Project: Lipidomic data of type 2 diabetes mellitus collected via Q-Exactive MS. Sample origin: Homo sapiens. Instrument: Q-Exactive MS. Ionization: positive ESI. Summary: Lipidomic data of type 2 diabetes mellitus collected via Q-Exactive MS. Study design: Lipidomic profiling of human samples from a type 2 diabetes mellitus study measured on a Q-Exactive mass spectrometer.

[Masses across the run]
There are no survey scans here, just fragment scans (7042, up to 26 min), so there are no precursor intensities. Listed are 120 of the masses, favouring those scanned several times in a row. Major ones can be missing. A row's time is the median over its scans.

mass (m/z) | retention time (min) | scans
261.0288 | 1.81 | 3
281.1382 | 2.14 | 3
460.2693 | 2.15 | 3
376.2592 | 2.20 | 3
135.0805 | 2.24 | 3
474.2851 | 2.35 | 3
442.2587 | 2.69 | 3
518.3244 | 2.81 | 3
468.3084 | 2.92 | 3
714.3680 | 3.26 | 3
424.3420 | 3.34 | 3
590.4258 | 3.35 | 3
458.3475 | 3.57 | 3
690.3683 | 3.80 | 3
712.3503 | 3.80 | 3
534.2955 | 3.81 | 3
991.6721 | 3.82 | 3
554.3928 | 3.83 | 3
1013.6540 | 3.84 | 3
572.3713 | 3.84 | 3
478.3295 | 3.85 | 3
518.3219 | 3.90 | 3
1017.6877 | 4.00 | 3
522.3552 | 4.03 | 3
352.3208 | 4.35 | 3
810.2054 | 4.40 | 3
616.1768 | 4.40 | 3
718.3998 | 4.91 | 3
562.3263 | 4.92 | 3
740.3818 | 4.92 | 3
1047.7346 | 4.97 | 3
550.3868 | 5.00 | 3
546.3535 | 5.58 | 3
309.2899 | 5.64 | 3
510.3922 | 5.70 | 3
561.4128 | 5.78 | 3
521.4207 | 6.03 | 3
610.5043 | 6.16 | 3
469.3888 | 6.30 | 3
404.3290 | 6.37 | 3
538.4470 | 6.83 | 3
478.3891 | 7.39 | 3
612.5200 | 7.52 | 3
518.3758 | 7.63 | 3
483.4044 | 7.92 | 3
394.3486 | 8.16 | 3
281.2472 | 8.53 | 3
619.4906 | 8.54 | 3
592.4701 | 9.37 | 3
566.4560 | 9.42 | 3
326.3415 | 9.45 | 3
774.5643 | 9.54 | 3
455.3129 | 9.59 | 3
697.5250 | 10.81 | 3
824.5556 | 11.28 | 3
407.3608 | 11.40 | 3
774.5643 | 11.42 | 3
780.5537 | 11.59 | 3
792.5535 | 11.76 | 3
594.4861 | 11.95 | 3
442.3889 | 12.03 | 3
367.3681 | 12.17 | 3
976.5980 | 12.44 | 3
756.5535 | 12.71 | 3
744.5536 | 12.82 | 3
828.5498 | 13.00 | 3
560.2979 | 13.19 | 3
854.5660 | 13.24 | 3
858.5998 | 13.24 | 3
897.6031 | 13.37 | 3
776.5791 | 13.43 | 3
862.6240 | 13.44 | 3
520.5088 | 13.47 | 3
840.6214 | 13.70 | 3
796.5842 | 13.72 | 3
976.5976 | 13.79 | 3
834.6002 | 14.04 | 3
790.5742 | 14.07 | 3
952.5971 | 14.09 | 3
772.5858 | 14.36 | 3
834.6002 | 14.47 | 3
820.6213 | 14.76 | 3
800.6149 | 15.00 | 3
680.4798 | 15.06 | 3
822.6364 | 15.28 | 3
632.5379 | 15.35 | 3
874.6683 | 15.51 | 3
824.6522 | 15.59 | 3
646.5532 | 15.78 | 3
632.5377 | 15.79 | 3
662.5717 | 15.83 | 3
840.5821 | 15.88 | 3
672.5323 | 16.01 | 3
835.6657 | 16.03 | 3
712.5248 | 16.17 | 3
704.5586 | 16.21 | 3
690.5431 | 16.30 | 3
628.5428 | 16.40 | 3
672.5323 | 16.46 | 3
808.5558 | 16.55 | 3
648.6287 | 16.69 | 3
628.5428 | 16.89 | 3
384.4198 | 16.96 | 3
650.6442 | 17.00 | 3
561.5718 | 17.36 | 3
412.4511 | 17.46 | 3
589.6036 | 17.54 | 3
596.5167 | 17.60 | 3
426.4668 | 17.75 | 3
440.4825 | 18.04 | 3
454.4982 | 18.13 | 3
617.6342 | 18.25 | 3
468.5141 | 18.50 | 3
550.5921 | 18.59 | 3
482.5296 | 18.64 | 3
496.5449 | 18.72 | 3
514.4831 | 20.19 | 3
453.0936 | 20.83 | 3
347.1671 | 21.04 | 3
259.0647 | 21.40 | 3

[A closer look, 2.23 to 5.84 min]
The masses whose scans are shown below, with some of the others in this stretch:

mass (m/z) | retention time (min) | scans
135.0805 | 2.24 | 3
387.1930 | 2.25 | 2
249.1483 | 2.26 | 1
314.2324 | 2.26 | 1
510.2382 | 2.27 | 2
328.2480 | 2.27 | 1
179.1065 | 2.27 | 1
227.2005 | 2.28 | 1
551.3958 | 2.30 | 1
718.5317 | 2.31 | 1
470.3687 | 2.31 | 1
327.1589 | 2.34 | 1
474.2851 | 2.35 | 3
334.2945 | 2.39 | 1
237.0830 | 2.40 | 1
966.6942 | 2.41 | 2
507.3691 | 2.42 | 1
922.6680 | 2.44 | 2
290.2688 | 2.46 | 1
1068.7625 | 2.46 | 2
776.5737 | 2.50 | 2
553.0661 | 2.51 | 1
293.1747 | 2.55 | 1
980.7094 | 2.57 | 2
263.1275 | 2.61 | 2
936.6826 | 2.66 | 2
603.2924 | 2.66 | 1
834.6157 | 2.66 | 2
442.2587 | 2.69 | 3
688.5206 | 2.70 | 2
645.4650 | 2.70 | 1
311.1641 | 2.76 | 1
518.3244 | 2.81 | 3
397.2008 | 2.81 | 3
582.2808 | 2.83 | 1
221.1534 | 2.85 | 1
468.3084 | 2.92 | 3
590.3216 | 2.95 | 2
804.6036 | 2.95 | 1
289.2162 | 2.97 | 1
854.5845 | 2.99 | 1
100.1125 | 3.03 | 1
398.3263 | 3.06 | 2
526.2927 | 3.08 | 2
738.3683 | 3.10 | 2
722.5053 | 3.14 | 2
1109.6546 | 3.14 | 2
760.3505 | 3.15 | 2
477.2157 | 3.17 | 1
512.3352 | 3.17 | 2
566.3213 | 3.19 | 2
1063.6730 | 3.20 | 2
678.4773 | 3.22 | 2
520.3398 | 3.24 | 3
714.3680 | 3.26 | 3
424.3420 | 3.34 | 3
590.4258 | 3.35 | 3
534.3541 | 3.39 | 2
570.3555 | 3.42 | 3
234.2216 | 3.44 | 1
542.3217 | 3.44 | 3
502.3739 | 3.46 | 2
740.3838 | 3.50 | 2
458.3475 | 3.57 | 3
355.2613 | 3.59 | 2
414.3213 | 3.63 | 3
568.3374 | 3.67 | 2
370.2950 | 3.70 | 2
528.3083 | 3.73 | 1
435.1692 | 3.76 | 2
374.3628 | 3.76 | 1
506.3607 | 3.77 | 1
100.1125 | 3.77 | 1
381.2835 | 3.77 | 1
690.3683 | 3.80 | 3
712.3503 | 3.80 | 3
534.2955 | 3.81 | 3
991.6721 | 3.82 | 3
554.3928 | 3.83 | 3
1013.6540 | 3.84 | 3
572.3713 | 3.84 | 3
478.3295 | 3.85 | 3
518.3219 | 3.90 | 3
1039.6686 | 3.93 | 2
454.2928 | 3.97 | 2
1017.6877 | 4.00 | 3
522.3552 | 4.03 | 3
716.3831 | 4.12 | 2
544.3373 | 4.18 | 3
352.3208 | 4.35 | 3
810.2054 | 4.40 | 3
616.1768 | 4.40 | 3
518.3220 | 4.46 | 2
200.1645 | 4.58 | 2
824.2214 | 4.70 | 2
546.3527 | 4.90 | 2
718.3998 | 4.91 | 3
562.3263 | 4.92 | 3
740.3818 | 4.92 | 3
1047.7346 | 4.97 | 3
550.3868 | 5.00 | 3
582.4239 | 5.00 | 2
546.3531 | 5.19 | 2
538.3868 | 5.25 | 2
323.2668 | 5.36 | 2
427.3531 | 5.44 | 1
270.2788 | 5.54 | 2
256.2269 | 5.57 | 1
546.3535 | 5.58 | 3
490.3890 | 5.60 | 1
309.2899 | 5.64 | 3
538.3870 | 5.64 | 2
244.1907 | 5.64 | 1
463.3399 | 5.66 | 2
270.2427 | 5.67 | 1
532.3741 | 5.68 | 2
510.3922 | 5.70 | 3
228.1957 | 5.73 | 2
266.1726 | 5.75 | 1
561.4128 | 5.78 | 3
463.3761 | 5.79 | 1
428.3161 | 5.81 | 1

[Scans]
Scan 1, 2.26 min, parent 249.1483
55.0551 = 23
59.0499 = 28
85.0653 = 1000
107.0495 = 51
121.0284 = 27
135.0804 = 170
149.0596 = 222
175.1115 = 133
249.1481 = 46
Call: Ion formula C15H21O3+; adduct and structure open. Confidence 1.00.
Candidates for C15H20O3 [M+H]+, with the chance of each:
- 1-(4-ethoxyphenyl)-2-(1-methoxycyclobutyl)ethanone, CCOc1ccc(C(=O)CC2(OC)CCC2)cc1 0.08
- 1-(4-ethoxyphenyl)-2-(oxan-2-yl)ethanone, CCOc1ccc(C(=O)CC2CCCCO2)cc1 0.05
- not listed 0.87
Assigned peaks:
- 249.1481 precursor
- 175.1115 C12H15O+ (loss of C3H6O2)
- 149.0596 C9H9O2+
- 135.0804 C9H11O+
- 107.0495 C7H7O+
- 85.0653 C5H9O+

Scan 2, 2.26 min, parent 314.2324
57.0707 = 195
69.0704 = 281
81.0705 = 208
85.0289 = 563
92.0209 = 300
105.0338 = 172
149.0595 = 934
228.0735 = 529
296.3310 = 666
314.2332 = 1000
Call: [M+H]+ of CAR 10:1, C17H31NO4 (rule-based lipid annotation). The chain is known only by its carbons and double bonds.
Assigned peaks:
- 314.2332 precursor
- 149.0595 C9H9O2+
- 105.0338 C7H5O+
- 85.0289 C4H5O2+
- 81.0705 C6H9+
- 69.0704 C5H9+
- 57.0707 C4H9+

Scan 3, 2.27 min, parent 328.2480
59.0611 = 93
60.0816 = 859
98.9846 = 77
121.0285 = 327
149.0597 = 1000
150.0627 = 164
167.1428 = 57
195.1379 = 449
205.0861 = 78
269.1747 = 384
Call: Tentative composition C18H34NO4+. Confidence 0.71.
Assigned peaks:
- 269.1747 C15H25O4+ (loss of C3H9N)
- 195.1379 C12H19O2+
- 167.1428 C11H19O+
- 149.0597 C9H9O2+
- 121.0285 C7H5O2+
- 60.0816 C3H10N+

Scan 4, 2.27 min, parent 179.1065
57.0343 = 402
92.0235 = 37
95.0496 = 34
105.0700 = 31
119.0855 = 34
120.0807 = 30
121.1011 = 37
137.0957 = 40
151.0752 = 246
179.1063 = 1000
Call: Likely formula C11H14O2 ([M+H]+, ion C11H15O2+). Confidence 0.96.
Candidates for C11H14O2 [M+H]+, with the chance of each:
- 1-(4-ethoxyphenyl)propan-1-one, CCOc1ccc(C(=O)CC)cc1 0.06
- 5-phenylvaleric acid, O=C(O)CCCCc1ccccc1 0.04
- not listed 0.90
Assigned peaks:
- 179.1063 precursor
- 151.0752 C9H11O2+ (loss of C2H4)
- 137.0957 C9H13O+ (loss of C2H2O)
- 121.1011 C9H13+ (loss of C2H2O2)
- 119.0855 C9H11+ (loss of C2H4O2)
- 105.0700 C8H9+ (loss of C3H6O2)
- 95.0496 C6H7O+ (loss of C5H8O)
- 57.0343 C3H5O+

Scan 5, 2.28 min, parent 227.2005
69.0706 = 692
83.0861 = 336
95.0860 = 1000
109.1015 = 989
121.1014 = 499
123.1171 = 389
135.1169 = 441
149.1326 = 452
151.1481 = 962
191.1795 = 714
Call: Likely formula C14H26O2 ([M+H]+, ion C14H27O2+). Confidence 0.95.
Assigned peaks:
- 191.1795 C14H23+ (loss of 2 H2O)
- 151.1481 C11H19+ (loss of C3H8O2)
- 149.1326 C11H17+
- 123.1171 C9H15+
- 121.1014 C9H13+
- 109.1015 C8H13+
- 95.0860 C7H11+
- 83.0861 C6H11+
- 69.0706 C5H9+

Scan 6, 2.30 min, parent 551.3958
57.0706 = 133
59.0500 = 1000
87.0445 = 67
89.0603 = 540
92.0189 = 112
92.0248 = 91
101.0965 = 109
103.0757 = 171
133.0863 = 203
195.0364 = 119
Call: Low-mass fragments fit 133.0863 C6H13O3+, 103.0757 C5H11O2+, 101.0965 C6H13O+, 92.0248 C4H2N3+, 89.0603 C4H9O2+, 87.0445 C4H7O2+. Often a marker: 133.0863 (polyethylene glycol unit), 89.0603 (polyethylene glycol unit); isomers are possible. No confident formula. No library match.

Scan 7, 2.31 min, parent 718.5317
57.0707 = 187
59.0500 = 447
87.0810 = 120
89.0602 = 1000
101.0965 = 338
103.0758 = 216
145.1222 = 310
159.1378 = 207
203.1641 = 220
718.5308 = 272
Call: Likely formula C35H72O13 ([M+NH4]+, ion C35H76NO13+). Confidence 0.95. Likely class: Organooxygen compounds.
Assigned peaks:
- 718.5308 precursor
- 203.1641 C11H23O3+
- 159.1378 C9H19O2+
- 145.1222 C8H17O2+
- 103.0758 C5H11O2+
- 101.0965 C6H13O+
- 89.0602 C4H9O2+
- 87.0810 C5H11O+
- 59.0500 C3H7O+
- 57.0707 C4H9+

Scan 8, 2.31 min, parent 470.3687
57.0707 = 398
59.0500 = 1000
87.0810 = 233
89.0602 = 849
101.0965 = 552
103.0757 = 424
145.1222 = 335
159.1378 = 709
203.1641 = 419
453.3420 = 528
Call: Likely formula C23H48O8 ([M+NH4]+, ion C23H52NO8+). Confidence 0.95. Likely class: Organooxygen compounds.
Candidates for C23H48O8 [M+NH4]+, with the chance of each:
- CCCCOCCCOCCOCCOCCOCCOCCOCCOCCCC (in silico) 0.08
- CCCCCOCCOCCOCCOCCOCCOCCOCCOCCCC 0.04
- not listed 0.88
Assigned peaks:
- 203.1641 C11H23O3+
- 159.1378 C9H19O2+
- 145.1222 C8H17O2+
- 103.0757 C5H11O2+
- 101.0965 C6H13O+
- 89.0602 C4H9O2+
- 87.0810 C5H11O+
- 59.0500 C3H7O+
- 57.0707 C4H9+

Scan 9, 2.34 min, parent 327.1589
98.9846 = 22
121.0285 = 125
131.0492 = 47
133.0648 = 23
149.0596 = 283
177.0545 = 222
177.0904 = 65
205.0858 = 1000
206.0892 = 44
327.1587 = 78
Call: Likely formula C20H22O4 ([M+H]+, ion C20H23O4+). Confidence 0.96. Likely class: Organooxygen compounds.
Candidates for C20H22O4 [M+H]+, with the chance of each:
- CCOc1ccc(C(=O)CCC(=O)c2ccc(OCC)cc2)cc1 (in silico) 0.21
- not listed 0.79
Assigned peaks:
- 327.1587 precursor
- 205.0858 C12H13O3+
- 177.0545 C10H9O3+
- 149.0596 C9H9O2+
- 131.0492 C9H7O+
- 121.0285 C7H5O2+

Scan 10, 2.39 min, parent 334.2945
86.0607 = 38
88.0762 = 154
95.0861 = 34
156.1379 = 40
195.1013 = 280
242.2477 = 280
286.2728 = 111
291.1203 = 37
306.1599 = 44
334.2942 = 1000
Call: Likely formula C18H40NO4 ([M]+, ion C18H40NO4+). Confidence 0.77. Likely class: Organonitrogen compounds.
Candidates for C18H40NO4 [M]+, with the chance of each:
- CCCCCCCCCCCC[N+](CO)(CCO)CC(O)CO (in silico) 0.12
- CCCCCCCCCCCC[N+](CCO)(CCO)CC(O)O (in silico) 0.03
- not listed 0.85
Assigned peaks:
- 334.2942 precursor
- 242.2477 C15H32NO+ (loss of C3H8O3)
- 156.1379 C9H18NO+
- 95.0861 C7H11+
- 88.0762 C4H10NO+
- 86.0607 C4H8NO+

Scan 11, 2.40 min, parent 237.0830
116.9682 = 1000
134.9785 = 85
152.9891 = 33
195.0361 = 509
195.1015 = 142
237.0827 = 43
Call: Likely inorganic or metal-containing ion. Confidence 0.73.

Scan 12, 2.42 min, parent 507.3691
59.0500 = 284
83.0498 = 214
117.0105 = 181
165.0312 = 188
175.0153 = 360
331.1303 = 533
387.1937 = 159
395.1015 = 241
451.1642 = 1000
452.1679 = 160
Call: Low-mass fragments fit 83.0498 C5H7O+. No confident formula. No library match.

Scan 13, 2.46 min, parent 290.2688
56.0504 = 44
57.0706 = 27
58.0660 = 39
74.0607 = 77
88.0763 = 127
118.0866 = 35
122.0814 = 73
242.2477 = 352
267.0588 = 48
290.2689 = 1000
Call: Likely formula C16H35NO3 ([M+H]+, ion C16H36NO3+). Confidence 0.90.
Candidates for C16H35NO3 [M+H]+, with the chance of each:
- N,N-bis(2-hydroxyethyl)dodecan-1-amine oxide, CCCCCCCCCCCC[N+]([O-])(CCO)CCO 0.49
- not listed 0.51
Assigned peaks:
- 290.2689 precursor
- 242.2477 C15H32NO+ (loss of CH4O2)
- 122.0814 C4H12NO3+
- 118.0866 C5H12NO2+
- 88.0763 C4H10NO+
- 74.0607 C3H8NO+
- 58.0660 C3H8N+
- 57.0706 C4H9+
- 56.0504 C3H6N+

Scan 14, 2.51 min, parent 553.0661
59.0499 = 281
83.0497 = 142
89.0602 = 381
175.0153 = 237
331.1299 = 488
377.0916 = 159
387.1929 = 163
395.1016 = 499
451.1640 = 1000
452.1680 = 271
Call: Low-mass fragments fit 89.0602 C4H9O2+, 83.0497 C5H7O+. Often a marker: 89.0602 (polyethylene glycol unit); isomers are possible. No confident formula. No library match.

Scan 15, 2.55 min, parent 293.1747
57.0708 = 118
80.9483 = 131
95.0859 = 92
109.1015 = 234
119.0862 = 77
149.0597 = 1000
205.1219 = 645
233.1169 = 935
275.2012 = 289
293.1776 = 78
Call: Likely formula C17H24O4 ([M+H]+, ion C17H25O4+).

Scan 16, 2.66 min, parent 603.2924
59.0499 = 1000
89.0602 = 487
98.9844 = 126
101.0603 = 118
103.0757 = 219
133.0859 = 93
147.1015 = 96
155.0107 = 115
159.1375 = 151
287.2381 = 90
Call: Low-mass fragments fit 147.1015 C7H15O3+, 133.0859 C6H13O3+, 103.0757 C5H11O2+, 101.0603 C5H9O2+, 89.0602 C4H9O2+. Often a marker: 89.0602 (polyethylene glycol unit); isomers are possible. No confident formula. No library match.

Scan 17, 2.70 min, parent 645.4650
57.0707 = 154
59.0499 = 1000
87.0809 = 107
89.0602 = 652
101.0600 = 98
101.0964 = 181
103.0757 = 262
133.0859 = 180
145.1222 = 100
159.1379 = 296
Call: Low-mass fragments fit 133.0859 C6H13O3+, 103.0757 C5H11O2+, 101.0964 C6H13O+, 101.0600 C5H9O2+, 89.0602 C4H9O2+, 87.0809 C5H11O+. Often a marker: 133.0859 (polyethylene glycol unit), 89.0602 (polyethylene glycol unit); isomers are possible. No confident formula. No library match.

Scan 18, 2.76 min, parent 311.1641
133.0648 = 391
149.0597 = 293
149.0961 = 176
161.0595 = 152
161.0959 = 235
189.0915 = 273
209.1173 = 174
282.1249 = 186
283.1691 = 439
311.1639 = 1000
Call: Ion formula C20H23O3+; adduct and structure open. Confidence 0.98.
Assigned peaks:
- 311.1639 precursor
- 282.1249 C18H18O3+•
- 209.1173 C12H17O3+
- 189.0915 C12H13O2+
- 161.0959 C11H13O+
- 161.0595 C10H9O2+
- 149.0961 C10H13O+
- 149.0597 C9H9O2+
- 133.0648 C9H9O+

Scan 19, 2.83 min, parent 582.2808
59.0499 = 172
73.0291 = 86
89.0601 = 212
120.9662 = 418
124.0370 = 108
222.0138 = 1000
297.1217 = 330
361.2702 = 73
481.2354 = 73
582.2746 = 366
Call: Likely formula C27H46NO9P ([M+Na]+, ion C27H46NNaO9P+). Confidence 0.84. Likely class: Glycerophospholipids.
Candidates for C27H46NO9P [M+Na]+, with the chance of each:
- CCCCCC=CCC=CCC=CCC=CCCCC(=O)OC(CO)COP(=O)(O)OCC(N)C(=O)OC (in silico) 0.04
- CCCCCC=CCC=CCC=CCC=CCCCC(=O)OC(CO)COP(=O)(O)OCCNCC(=O)O (in silico) 0.03
- CCCCCC=CCC=CCC=CCC=CCCCC(=O)OCC(O)COP(=O)(O)OCCNCC(=O)O (in silico) 0.03
- not listed 0.90
Assigned peaks:
- 297.1217 C14H19NO6+•
- 222.0138 C4H10NNaO6P+
- 124.0370 C4H7NNaO2+
- 89.0601 C4H9O2+
- 73.0291 C3H5O2+
- 59.0499 C3H7O+

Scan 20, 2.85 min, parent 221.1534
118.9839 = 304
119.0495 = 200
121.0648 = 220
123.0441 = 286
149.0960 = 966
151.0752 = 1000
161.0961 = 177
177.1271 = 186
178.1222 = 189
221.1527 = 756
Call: Low-mass fragments fit 161.0961 C11H13O+, 123.0441 C7H7O2+, 121.0648 C8H9O+. No confident formula. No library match.

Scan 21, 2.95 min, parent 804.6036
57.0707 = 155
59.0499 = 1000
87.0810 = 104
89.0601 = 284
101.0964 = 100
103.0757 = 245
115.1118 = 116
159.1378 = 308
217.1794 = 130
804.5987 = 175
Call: Tentative composition C40H86NO14+. Confidence 0.62.
Assigned peaks:
- 804.5987 precursor
- 159.1378 C9H19O2+
- 115.1118 C7H15O+
- 103.0757 C5H11O2+
- 101.0964 C6H13O+
- 89.0601 C4H9O2+
- 87.0810 C5H11O+
- 59.0499 C3H7O+
- 57.0707 C4H9+

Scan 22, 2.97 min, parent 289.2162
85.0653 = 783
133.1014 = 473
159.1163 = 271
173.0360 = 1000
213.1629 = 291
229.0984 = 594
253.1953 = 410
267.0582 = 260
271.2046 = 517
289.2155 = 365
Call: Ion formula C19H29O2+; adduct and structure open.

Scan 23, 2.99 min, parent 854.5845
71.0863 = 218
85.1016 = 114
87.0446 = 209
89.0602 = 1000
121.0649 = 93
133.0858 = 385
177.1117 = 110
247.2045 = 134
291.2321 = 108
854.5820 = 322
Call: Tentatively CCCCCCCCCc1ccc(OCCOCCOCCOCCOCCOCCOCCOCCOCCOCCOCCOCCOCCOCCO)cc1 or a related isomer (C43H80O15, [M+NH4]+). Confidence 0.52.
Candidates for C43H80O15 [M+NH4]+, with the chance of each:
- CCCCCCCCCc1ccc(OCCOCCOCCOCCOCCOCCOCCOCCOCCOCCOCCOCCOCCOCCO)cc1 0.33
- CCC(C)CCC(CC)c1ccc(OCCOCCOCCOCCOCCOCCOCCOCCOCCOCCOCCOCCOCCOCCO)cc1 0.06
- CCCCCCC(C)(C)c1ccc(OCCOCCOCCOCCOCCOCCOCCOCCOCCOCCOCCOCCOCCOCCO)cc1 0.04
- not listed 0.57
Assigned peaks:
- 854.5820 precursor
- 291.2321 C19H31O2+
- 133.0858 C6H13O3+
- 121.0649 C8H9O+
- 89.0602 C4H9O2+
- 87.0446 C4H7O2+
- 85.1016 C6H13+
- 71.0863 C5H11+

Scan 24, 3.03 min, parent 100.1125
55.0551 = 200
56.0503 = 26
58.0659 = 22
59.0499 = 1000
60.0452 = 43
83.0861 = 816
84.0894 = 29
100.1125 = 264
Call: Ion formula C6H14N+; adduct and structure open. Confidence 0.97.
Assigned peaks:
- 100.1125 precursor
- 83.0861 C6H11+ (loss of NH3)
- 55.0551 C4H7+ (loss of C2H7N)

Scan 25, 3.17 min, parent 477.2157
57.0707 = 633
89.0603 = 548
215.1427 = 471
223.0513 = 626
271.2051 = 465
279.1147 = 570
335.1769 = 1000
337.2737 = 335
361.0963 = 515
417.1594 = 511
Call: Low-mass fragments fit 89.0603 C4H9O2+. Often a marker: 89.0603 (polyethylene glycol unit); isomers are possible. No confident formula. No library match.

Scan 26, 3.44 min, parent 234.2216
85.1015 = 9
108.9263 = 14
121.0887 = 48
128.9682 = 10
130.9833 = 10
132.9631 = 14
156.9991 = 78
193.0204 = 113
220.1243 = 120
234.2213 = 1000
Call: Low-mass fragments fit 85.1015 C6H13+. No confident formula. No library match.

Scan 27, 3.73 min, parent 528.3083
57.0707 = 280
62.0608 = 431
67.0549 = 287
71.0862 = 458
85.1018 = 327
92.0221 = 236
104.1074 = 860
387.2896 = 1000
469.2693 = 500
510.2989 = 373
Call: Likely the lipid LPE 22:5 (C27H46NO7P, [M+H]+). Confidence 0.79.
Assigned peaks:
- 510.2989 C27H45NO6P+ (loss of H2O)
- 387.2896 C25H39O3+
- 104.1074 C5H14NO+
- 85.1018 C6H13+
- 71.0862 C5H11+
- 67.0549 C5H7+
- 62.0608 C2H8NO+
- 57.0707 C4H9+

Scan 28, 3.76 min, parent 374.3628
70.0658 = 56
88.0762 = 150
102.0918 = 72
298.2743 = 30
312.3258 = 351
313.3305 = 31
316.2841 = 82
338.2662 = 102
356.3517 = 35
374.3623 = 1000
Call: Ion formula C22H48NO3+; adduct and structure open.

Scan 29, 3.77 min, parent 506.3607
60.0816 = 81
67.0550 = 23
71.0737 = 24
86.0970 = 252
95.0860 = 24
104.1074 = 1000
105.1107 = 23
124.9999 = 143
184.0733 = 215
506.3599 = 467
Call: Likely the lipid LPC O-18:2 (C26H52NO6P, [M+H]+). Confidence 0.78.
Assigned peaks:
- 506.3599 precursor
- 184.0733 C5H15NO4P+
- 124.9999 C2H6O4P+
- 104.1074 C5H14NO+
- 86.0970 C5H12N+
- 60.0816 C3H10N+

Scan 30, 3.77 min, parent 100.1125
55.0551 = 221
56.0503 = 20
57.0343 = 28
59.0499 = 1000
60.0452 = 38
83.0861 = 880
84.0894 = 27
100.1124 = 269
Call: Ion formula C6H14N+; adduct and structure open. Confidence 0.97.
Assigned peaks:
- 100.1124 precursor
- 83.0861 C6H11+ (loss of NH3)
- 55.0551 C4H7+ (loss of C2H7N)

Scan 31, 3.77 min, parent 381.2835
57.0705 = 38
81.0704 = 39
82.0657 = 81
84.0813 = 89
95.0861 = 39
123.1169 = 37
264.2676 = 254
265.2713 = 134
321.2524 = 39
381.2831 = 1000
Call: Low-mass fragments fit 123.1169 C9H15+, 95.0861 C7H11+, 84.0813 C5H10N+, 82.0657 C5H8N+, 81.0704 C6H9+, 57.0705 C4H9+. Often a marker: 84.0813 (lysine or pipecolate immonium); isomers are possible. No confident formula. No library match.

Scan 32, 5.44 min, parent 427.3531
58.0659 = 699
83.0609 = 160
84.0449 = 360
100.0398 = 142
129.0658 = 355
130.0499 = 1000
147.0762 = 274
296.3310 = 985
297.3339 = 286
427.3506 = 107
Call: Likely formula C24H46N2O4 ([M+H]+, ion C24H47N2O4+). Confidence 0.97.
Assigned peaks:
- 427.3506 precursor
- 147.0762 C5H11N2O3+
- 130.0499 C5H8NO3+
- 129.0658 C5H9N2O2+
- 100.0398 C4H6NO2+
- 84.0449 C4H6NO+
- 83.0609 C4H7N2+
- 58.0659 C3H8N+

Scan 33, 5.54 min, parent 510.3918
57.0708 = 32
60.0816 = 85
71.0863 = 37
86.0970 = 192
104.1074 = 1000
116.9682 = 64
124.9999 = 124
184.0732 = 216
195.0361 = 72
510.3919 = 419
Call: LPC O-18:0, C26H56NO6P, [M+H]+ (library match).
Assigned peaks:
- 510.3919 precursor
- 184.0732 C5H15NO4P+
- 124.9999 C2H6O4P+
- 104.1074 C5H14NO+
- 86.0970 C5H12N+
- 71.0863 C5H11+
- 60.0816 C3H10N+
- 57.0708 C4H9+

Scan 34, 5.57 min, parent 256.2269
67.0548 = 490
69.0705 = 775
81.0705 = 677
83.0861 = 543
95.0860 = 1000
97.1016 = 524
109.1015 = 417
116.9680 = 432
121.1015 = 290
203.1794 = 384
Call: Ion formula C15H30NO2+; adduct and structure open. Confidence 1.00.
Assigned peaks:
- 203.1794 C15H23+ (loss of 2 H2O + NH3)
- 121.1015 C9H13+
- 109.1015 C8H13+
- 97.1016 C7H13+
- 95.0860 C7H11+
- 83.0861 C6H11+
- 81.0705 C6H9+
- 69.0705 C5H9+
- 67.0548 C5H7+

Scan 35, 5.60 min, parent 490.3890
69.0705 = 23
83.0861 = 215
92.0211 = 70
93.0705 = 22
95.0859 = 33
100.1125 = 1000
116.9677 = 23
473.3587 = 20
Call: Ion formula C30H52NO4+; adduct and structure open. Confidence 0.99. Likely class: Steroids and steroid derivatives.
Assigned peaks:
- 100.1125 C6H14N+
- 83.0861 C6H11+

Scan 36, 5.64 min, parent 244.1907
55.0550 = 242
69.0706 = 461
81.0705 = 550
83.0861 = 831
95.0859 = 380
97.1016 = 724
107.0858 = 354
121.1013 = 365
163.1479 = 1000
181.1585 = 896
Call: Likely formula C13H25NO3 ([M+H]+, ion C13H26NO3+). Confidence 0.92. Likely class: Fatty Acyls.
Candidates for C13H25NO3 [M+H]+, with the chance of each:
- 13-amino-13-oxotridecanoic acid, NC(=O)CCCCCCCCCCCC(=O)O (in silico) 0.13
- not listed 0.87
Assigned peaks:
- 181.1585 C12H21O+ (loss of CH5NO2)
- 163.1479 C12H19+
- 121.1013 C9H13+
- 107.0858 C8H11+
- 97.1016 C7H13+
- 95.0859 C7H11+
- 83.0861 C6H11+
- 81.0705 C6H9+
- 69.0706 C5H9+
- 55.0550 C4H7+

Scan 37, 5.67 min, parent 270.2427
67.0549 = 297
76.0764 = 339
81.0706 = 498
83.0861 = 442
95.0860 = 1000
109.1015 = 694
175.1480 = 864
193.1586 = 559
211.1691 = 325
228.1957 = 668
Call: Ion formula C16H32NO2+; adduct and structure open. Confidence 0.90.
Assigned peaks:
- 228.1957 C13H26NO2+ (loss of C3H6)
- 211.1691 C13H23O2+ (loss of C3H9N)
- 193.1586 C13H21O+
- 175.1480 C13H19+
- 109.1015 C8H13+
- 95.0860 C7H11+
- 83.0861 C6H11+
- 81.0706 C6H9+
- 76.0764 C3H10NO+
- 67.0549 C5H7+

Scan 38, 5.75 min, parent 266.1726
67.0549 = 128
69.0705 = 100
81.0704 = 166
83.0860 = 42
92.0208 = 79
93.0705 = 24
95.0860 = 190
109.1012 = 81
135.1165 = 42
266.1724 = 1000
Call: Ion formula C13H25NNaO3+; adduct and structure open. Another ion of the same compound would help confirm this. Confidence 0.96.
Assigned peaks:
- 266.1724 precursor
- 135.1165 C10H15+
- 109.1012 C8H13+
- 95.0860 C7H11+
- 93.0705 C7H9+
- 83.0860 C6H11+
- 81.0704 C6H9+
- 69.0705 C5H9+
- 67.0549 C5H7+

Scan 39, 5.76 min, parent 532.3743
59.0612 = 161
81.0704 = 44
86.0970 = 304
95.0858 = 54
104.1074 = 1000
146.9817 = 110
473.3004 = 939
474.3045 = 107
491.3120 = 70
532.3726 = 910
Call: This mass peaks at the same time as that of scan 33, and the two masses fit one molecule, C26H56NO6P, as [M+H]+ there and [M+Na]+ here. [M+Na]+ of LPC O-18:0, C26H56NO6P; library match, given at the level the spectrum supports.
Assigned peaks:
- 532.3726 precursor
- 473.3004 C23H47NaO6P+ (loss of C3H9N)
- 146.9817 C2H5NaO4P+
- 104.1074 C5H14NO+
- 86.0970 C5H12N+

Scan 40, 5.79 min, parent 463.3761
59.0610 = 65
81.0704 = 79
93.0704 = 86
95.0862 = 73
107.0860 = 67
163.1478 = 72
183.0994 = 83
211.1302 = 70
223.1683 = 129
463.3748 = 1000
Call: Low-mass fragments fit 107.0860 C8H11+, 95.0862 C7H11+, 93.0704 C7H9+, 81.0704 C6H9+, 59.0610 C2H7N2+. No confident formula. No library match.

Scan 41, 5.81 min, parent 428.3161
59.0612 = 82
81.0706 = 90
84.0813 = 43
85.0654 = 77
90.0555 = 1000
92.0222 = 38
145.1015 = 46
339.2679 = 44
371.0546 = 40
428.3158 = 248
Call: Ion formula C27H42NO3+; adduct and structure open. Confidence 0.99.
Candidates for C27H45NO5 [M+H-2H2O]+, with the chance of each:
- Ala-HDCA, CC(NC(=O)CCC(C)C1CCC2C3CC(O)C4CC(O)CCC4(C)C3CCC12C)C(=O)O (in silico) 0.12
- COC1CCC2(C)C(C1)CC(O)C1C2CCC2(C)C(C(C)CCC(=O)NCC(=O)O)CCC12 0.10
- COC1CC2CC(O)CCC2(C)C2CCC3(C)C(C(C)CCC(=O)NCC(=O)O)CCC3C12 0.04
- not listed 0.74
Assigned peaks:
- 428.3158 precursor
- 145.1015 C11H13+
- 90.0555 C3H8NO2+
- 85.0654 C5H9O+
- 84.0813 C5H10N+
- 81.0706 C6H9+

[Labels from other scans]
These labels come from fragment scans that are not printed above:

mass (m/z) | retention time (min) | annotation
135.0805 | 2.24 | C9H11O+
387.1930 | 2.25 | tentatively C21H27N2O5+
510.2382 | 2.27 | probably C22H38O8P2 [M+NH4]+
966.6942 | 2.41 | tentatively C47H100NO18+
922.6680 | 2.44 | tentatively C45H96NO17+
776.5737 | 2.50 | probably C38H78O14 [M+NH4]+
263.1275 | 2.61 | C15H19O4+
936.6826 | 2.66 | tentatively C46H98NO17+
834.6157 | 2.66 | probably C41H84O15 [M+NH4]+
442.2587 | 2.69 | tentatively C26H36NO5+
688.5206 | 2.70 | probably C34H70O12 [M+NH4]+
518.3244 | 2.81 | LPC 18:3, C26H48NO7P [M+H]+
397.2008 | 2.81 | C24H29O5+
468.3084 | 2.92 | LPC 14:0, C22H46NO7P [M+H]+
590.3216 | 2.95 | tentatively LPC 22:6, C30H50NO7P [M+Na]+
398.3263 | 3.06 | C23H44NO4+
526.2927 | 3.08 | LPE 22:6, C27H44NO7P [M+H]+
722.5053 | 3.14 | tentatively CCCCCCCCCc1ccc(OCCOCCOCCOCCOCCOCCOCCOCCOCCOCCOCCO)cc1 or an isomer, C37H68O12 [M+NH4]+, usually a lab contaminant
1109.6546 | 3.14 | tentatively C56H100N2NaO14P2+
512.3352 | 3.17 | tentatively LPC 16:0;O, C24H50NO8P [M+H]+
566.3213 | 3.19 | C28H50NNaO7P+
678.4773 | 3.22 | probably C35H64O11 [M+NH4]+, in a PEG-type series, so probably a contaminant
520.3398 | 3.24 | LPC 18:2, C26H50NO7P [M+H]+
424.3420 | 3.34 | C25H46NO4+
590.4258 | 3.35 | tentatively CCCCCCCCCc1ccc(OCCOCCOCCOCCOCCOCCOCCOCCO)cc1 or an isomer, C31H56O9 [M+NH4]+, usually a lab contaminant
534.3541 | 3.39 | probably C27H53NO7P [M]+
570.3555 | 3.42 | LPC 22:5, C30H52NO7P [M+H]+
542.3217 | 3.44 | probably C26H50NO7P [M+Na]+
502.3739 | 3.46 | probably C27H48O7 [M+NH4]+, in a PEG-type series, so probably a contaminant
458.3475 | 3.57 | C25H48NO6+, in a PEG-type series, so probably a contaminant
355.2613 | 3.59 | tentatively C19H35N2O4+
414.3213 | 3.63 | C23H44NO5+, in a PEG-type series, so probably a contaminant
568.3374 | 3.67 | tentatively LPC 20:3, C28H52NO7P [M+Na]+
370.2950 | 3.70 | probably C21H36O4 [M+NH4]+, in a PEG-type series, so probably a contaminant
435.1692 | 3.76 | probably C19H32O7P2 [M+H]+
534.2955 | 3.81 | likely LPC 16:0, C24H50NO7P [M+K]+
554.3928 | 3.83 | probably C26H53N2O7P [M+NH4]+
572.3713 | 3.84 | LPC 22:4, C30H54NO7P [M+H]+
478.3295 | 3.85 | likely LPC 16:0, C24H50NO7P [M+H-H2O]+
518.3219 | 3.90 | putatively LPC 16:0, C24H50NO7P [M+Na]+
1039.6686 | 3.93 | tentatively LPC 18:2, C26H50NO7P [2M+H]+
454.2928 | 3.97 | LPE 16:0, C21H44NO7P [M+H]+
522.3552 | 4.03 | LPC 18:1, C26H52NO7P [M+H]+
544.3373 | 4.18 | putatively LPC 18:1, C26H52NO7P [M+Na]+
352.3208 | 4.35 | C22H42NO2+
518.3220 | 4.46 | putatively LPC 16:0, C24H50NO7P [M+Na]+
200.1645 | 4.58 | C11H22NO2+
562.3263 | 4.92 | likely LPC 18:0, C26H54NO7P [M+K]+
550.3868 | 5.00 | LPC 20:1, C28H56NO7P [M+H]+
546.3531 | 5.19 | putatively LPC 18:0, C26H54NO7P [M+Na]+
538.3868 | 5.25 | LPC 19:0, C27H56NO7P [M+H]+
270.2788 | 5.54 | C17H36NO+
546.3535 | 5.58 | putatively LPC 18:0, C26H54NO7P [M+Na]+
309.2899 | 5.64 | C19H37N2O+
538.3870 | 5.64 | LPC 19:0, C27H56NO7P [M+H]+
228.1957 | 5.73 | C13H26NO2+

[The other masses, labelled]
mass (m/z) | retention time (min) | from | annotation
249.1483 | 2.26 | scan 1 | C15H21O3+
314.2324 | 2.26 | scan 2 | CAR 10:1, C17H31NO4 [M+H]+
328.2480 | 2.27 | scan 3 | tentatively C18H34NO4+
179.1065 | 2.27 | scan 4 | probably C11H14O2 [M+H]+
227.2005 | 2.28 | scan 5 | probably C14H26O2 [M+H]+
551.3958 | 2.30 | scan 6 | unassigned
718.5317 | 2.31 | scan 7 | probably C35H72O13 [M+NH4]+
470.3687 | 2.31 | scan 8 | probably C23H48O8 [M+NH4]+
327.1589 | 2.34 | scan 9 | probably C20H22O4 [M+H]+
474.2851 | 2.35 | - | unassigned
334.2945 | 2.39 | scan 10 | probably C18H40NO4 [M]+
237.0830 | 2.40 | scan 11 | probably an inorganic or metal-containing ion
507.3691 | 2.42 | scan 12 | unassigned
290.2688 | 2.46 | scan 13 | probably C16H35NO3 [M+H]+
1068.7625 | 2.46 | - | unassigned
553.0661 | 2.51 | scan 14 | unassigned
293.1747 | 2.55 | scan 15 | probably C17H24O4 [M+H]+
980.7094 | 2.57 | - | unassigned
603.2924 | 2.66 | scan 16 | unassigned
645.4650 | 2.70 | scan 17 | unassigned
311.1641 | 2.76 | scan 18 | C20H23O3+
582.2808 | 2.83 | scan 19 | probably C27H46NO9P [M+Na]+
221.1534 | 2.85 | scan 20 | unassigned
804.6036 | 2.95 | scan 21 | tentatively C40H86NO14+
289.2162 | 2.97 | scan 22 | probably C19H29O2+
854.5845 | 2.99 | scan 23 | tentatively CCCCCCCCCc1ccc(OCCOCCOCCOCCOCCOCCOCCOCCOCCOCCOCCOCCOCCOCCO)cc1 or an isomer, C43H80O15 [M+NH4]+, usually a lab contaminant
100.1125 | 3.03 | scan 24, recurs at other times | C6H14N+ (perhaps background, or a peak's tail)
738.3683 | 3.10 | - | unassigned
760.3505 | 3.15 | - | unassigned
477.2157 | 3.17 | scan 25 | unassigned
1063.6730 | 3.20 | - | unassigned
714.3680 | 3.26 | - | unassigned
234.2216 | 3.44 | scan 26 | unassigned
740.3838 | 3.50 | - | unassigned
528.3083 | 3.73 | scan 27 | likely LPE 22:5, C27H46NO7P [M+H]+
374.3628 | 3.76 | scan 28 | probably C22H48NO3+
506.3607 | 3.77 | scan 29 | likely LPC O-18:2, C26H52NO6P [M+H]+
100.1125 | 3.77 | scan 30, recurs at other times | C6H14N+ (perhaps background, or a peak's tail)
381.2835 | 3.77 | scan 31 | unassigned
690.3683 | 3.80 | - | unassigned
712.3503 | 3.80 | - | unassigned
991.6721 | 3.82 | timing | probably [2M+H]+ of the molecule that gives 518.3219 (putatively LPC 16:0)
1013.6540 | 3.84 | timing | probably [2M+Na]+ of the molecule that gives 518.3219 (putatively LPC 16:0)
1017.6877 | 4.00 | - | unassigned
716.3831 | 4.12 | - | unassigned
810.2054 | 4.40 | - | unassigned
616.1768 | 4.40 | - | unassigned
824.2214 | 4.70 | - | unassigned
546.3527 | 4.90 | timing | probably [M+Na]+ of the molecule that gives 562.3263 (likely LPC 18:0)
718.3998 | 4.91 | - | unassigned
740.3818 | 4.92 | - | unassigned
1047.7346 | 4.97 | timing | probably [2M+H]+ of the molecule that gives 562.3263 (likely LPC 18:0)
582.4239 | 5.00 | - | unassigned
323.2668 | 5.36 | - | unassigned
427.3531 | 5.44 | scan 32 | probably C24H46N2O4 [M+H]+
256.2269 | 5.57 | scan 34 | C15H30NO2+
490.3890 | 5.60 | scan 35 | C30H52NO4+
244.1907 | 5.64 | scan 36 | probably C13H25NO3 [M+H]+
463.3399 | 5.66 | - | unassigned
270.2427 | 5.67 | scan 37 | C16H32NO2+
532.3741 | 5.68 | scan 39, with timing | probably [M+Na]+ of the molecule that gives 510.3922 (putatively LPC O-18:0)
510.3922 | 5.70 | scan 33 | putatively LPC O-18:0, C26H56NO6P [M+H]+
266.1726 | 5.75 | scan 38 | probably C13H25NNaO3+
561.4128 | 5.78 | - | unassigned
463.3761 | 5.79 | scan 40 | unassigned
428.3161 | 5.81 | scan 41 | C27H42NO3+

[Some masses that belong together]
- At 3.90 min, 3 masses probably come from one molecule, putatively LPC 16:0 (C24H50NO7P): 518.3219 [M+Na]+, 991.6721 [2M+H]+ and 1013.6540 [2M+Na]+.
- At 4.92 min, 3 masses probably come from one molecule, likely LPC 18:0 (C26H54NO7P): 562.3263 [M+K]+, 546.3527 [M+Na]+ and 1047.7346 [2M+H]+.
- At 5.70 min, 2 masses probably come from one molecule, putatively LPC O-18:0 (C26H56NO6P): 510.3922 [M+H]+ and 532.3741 [M+Na]+.